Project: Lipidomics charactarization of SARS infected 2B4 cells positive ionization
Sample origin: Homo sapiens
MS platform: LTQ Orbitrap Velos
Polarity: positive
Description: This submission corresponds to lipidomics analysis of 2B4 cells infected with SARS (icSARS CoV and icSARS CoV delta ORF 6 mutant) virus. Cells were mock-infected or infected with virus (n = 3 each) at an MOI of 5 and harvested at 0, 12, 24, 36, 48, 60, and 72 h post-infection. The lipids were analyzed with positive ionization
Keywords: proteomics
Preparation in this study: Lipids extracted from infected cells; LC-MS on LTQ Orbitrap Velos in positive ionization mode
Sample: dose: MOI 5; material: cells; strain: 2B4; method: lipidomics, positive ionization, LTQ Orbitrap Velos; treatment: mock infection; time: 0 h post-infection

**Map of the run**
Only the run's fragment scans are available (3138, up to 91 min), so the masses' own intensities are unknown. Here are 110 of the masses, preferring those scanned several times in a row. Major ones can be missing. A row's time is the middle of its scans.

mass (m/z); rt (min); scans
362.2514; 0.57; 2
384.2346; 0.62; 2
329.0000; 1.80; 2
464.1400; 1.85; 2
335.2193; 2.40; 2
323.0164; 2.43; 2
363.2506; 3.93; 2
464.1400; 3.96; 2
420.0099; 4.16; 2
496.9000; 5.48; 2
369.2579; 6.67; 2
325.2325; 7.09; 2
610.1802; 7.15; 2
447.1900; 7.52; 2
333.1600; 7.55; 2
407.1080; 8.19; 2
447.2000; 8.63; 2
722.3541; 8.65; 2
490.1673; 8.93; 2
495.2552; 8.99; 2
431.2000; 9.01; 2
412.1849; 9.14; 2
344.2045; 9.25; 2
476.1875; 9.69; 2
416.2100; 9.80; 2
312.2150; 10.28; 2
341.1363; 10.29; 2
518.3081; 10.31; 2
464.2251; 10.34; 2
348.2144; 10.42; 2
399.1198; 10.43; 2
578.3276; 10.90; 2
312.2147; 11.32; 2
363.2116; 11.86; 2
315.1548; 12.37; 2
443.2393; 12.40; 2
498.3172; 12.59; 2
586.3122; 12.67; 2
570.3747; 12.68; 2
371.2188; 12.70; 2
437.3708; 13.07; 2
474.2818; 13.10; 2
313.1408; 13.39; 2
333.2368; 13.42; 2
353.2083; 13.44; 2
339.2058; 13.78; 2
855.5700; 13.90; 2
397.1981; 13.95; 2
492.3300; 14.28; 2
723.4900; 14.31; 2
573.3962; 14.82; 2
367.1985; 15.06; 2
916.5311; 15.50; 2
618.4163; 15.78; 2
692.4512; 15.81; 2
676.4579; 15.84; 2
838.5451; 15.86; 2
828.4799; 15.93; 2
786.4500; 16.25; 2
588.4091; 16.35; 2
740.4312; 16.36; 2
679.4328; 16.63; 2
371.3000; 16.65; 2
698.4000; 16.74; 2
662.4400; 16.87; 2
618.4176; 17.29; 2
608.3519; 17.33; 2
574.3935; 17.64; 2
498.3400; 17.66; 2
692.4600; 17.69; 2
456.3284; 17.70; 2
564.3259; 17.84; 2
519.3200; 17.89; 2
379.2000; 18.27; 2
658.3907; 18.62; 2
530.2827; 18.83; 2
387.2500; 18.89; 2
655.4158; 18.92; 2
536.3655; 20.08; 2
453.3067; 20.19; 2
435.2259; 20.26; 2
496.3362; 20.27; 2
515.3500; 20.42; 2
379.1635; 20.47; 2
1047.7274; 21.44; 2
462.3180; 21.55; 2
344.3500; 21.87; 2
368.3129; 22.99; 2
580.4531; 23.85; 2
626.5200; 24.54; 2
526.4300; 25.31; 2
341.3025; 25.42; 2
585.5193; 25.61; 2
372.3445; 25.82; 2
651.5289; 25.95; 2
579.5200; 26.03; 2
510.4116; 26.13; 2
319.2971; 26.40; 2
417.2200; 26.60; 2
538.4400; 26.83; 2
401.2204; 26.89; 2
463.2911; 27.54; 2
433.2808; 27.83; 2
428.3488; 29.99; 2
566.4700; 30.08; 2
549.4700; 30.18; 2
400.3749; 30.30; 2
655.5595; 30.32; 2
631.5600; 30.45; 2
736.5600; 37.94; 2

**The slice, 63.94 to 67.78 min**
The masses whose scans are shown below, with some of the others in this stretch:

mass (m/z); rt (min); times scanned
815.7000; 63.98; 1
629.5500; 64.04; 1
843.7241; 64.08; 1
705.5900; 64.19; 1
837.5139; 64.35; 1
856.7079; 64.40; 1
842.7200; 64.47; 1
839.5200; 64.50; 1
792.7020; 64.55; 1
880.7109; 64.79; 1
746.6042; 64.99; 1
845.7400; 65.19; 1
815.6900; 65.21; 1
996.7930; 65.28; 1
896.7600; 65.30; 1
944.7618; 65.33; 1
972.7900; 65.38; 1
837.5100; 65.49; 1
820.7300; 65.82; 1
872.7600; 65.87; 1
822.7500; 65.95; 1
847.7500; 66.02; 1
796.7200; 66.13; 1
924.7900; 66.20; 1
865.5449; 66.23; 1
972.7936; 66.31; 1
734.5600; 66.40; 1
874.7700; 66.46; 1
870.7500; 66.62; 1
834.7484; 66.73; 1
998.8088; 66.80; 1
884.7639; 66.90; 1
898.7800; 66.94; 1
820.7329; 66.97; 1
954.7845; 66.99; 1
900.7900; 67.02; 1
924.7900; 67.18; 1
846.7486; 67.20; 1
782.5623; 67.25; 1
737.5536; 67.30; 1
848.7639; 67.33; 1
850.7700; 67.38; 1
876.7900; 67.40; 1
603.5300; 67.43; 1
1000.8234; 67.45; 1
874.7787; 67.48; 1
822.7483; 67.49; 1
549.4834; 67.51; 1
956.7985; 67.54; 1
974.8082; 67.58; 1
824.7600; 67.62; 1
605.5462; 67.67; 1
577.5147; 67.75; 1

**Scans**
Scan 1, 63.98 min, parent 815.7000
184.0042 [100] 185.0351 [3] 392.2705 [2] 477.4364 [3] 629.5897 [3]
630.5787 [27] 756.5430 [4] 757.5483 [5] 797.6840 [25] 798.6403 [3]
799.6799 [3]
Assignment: Tentative composition C47H96N2O6P+.

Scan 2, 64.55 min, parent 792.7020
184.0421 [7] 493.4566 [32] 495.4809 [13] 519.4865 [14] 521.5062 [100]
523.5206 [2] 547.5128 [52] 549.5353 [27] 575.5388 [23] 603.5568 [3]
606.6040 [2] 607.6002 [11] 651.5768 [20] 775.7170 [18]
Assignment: The ion is C49H94NO6+. A better scan would help confirm this.

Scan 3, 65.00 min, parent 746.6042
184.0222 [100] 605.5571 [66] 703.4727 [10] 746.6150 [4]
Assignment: Tentative formulas, best first: C42H85NO7P+ 0.12.

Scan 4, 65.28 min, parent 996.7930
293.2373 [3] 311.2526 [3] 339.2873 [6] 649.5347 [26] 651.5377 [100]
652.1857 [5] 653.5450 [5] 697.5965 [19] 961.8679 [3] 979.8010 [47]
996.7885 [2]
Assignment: The ion is C65H106NO6+. Confidence 1.00.

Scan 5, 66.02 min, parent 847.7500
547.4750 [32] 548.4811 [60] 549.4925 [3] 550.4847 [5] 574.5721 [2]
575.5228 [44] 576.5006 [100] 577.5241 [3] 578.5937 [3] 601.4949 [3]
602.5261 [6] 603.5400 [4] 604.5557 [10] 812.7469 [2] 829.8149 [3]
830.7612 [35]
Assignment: Tentative composition C53H100NO6+. What was isolated is the M+1 isotope of that ion.

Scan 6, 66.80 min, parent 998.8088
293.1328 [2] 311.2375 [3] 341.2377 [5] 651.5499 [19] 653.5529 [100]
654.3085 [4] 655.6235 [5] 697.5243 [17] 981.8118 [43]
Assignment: The ion is C65H108NO6+. Confidence 0.98.

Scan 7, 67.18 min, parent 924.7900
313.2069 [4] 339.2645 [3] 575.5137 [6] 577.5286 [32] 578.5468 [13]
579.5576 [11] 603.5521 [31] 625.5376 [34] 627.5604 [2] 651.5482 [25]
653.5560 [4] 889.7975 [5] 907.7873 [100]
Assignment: Tentative composition C59H106NO6+. Confidence 0.84.

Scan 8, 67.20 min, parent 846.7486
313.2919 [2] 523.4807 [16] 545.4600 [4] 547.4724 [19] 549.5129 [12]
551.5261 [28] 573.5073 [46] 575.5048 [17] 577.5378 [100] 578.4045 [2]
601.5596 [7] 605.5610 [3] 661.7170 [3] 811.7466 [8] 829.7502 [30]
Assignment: The ion is C53H100NO6+. A better scan would help confirm this. Confidence 0.98.

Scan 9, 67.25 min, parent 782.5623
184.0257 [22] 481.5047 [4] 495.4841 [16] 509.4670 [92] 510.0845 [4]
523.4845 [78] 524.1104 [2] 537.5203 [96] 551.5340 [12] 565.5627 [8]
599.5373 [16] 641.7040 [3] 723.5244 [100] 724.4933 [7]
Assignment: Fragment formulas: 723.5244 C42H76O7P+, 537.5203 C35H69O3+. Tentative composition C44H81NO8P+. Confidence 0.53.

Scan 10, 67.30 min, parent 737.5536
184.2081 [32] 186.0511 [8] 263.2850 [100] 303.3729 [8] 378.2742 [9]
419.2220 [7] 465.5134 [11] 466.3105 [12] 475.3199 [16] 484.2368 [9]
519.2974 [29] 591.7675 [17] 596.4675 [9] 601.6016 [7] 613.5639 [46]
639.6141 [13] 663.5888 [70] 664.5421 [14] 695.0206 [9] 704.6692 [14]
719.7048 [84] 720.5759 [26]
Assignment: Tentative composition C42H78N2O6P+. A better scan would help confirm this. Some main peaks are unassigned, so the spectrum may be mixed.

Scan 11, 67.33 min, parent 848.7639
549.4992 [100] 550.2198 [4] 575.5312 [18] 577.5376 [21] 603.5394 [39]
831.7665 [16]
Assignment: The ion is C53H102NO6+. A better scan would help confirm this.

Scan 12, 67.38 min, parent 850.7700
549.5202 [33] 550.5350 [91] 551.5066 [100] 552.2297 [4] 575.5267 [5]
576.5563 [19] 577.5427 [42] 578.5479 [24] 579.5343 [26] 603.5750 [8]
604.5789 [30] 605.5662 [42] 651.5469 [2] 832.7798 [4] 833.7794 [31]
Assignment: The ion is C53H102NO6+. What was isolated is the M+2 isotope of that ion.

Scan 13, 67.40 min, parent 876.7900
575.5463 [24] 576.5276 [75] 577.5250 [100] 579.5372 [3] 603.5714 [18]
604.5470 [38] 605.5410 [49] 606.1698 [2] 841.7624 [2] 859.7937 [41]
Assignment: Tentative composition C55H106NO6+. A better scan would help confirm this.

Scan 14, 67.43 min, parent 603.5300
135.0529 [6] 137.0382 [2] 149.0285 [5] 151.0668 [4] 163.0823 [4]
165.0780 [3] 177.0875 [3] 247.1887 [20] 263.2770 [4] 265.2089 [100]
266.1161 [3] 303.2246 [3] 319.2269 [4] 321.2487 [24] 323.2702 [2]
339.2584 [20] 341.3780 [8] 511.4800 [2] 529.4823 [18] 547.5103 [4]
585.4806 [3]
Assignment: Tentative composition C39H71O4+. Some main peaks are unassigned, so the spectrum may be mixed.

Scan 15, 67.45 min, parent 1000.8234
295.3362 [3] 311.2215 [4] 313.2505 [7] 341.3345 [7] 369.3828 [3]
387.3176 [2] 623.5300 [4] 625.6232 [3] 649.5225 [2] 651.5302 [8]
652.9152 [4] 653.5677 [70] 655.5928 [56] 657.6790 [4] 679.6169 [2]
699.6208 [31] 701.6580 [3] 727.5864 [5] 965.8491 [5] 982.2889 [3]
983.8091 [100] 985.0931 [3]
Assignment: Tentative composition C65H110NO6+.

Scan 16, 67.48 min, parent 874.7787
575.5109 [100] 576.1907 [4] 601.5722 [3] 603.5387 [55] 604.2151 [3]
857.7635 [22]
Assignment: Tentative composition C55H104NO6+. A better scan would help confirm this. Confidence 0.80.

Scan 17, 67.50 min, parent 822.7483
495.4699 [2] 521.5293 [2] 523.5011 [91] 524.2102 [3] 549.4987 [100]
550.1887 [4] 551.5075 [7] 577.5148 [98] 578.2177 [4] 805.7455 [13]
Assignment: The ion is C51H100NO6+.

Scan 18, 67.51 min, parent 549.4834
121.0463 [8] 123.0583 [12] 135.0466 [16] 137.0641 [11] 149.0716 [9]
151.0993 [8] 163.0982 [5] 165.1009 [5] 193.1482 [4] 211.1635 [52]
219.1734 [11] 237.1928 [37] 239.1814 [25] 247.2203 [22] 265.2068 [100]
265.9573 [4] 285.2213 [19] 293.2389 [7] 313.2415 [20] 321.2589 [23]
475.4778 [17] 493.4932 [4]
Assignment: The ion is C35H65O4+. A better scan would help confirm this.

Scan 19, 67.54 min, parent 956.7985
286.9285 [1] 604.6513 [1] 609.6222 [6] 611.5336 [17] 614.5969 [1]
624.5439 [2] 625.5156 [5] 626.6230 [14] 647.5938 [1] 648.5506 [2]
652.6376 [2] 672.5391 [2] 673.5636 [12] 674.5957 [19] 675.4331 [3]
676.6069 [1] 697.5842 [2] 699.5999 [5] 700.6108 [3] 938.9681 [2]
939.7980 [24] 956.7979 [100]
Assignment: Tentative composition C63H106NO5+. A better scan would help confirm this. Confidence 0.72.

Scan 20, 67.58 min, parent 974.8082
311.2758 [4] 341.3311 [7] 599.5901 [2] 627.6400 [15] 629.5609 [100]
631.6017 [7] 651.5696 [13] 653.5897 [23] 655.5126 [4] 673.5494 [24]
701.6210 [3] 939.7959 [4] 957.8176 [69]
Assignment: Tentative composition C63H108NO6+. A better scan would help confirm this. Confidence 0.90.

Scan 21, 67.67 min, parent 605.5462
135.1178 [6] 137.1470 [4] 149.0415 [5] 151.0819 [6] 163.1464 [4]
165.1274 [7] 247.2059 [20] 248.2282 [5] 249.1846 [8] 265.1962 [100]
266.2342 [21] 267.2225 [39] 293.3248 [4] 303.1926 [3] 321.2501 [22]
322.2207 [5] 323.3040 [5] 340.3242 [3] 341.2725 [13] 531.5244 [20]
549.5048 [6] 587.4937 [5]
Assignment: Tentative composition C39H73O4+.

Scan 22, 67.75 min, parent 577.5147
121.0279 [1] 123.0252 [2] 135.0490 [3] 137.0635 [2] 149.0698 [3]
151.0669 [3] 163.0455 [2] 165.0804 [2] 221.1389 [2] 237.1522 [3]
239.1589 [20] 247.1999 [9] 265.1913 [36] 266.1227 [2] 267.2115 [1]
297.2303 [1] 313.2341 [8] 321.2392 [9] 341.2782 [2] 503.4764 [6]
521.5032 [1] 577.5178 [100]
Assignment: The ion is C37H69O4+. A better scan would help confirm this.

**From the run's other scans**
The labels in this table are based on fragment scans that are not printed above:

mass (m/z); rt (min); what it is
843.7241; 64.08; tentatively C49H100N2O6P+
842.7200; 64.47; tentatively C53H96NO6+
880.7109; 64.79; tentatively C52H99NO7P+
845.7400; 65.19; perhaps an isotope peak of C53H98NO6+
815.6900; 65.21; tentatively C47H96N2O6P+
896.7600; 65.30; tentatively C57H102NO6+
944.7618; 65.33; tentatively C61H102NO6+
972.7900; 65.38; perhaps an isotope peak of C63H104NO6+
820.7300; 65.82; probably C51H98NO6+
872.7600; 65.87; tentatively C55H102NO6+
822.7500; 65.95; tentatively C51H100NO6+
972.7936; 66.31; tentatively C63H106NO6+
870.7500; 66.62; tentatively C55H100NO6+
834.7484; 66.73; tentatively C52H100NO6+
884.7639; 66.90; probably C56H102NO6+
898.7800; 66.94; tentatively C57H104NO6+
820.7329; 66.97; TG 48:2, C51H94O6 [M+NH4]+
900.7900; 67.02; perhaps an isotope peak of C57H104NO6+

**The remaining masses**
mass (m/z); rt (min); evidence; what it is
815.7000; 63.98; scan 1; tentatively C47H96N2O6P+
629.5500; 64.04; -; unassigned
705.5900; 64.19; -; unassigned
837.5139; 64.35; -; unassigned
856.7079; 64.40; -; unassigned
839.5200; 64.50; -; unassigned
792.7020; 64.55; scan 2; probably C49H94NO6+
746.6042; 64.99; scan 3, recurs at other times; unassigned (perhaps background, or a peak's tail)
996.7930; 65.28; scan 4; C65H106NO6+
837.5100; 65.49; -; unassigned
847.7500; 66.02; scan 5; perhaps an isotope peak of C53H100NO6+
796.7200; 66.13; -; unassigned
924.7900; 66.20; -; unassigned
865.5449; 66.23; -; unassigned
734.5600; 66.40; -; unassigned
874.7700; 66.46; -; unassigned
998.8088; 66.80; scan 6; C65H108NO6+
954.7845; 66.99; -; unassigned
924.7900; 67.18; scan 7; tentatively C59H106NO6+
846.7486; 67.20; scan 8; probably C53H100NO6+
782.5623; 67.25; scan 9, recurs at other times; tentatively C44H81NO8P+ (perhaps background, or a peak's tail)
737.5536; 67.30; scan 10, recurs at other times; tentatively C42H78N2O6P+ (the spectrum may be mixed) (perhaps background, or a peak's tail)
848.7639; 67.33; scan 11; probably C53H102NO6+
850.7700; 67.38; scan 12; perhaps an isotope peak of C53H102NO6+
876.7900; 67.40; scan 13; tentatively C55H106NO6+
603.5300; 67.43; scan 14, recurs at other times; tentatively C39H71O4+ (the spectrum may be mixed) (perhaps background, or a peak's tail)
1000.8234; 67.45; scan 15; tentatively C65H110NO6+
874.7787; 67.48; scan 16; tentatively C55H104NO6+
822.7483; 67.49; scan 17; probably C51H100NO6+
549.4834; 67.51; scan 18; probably C35H65O4+
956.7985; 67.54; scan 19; tentatively C63H106NO5+
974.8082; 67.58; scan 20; tentatively C63H108NO6+
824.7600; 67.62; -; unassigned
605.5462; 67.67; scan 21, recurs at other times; tentatively C39H73O4+ (perhaps background, or a peak's tail)
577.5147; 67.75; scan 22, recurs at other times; probably C37H69O4+ (perhaps background, or a peak's tail)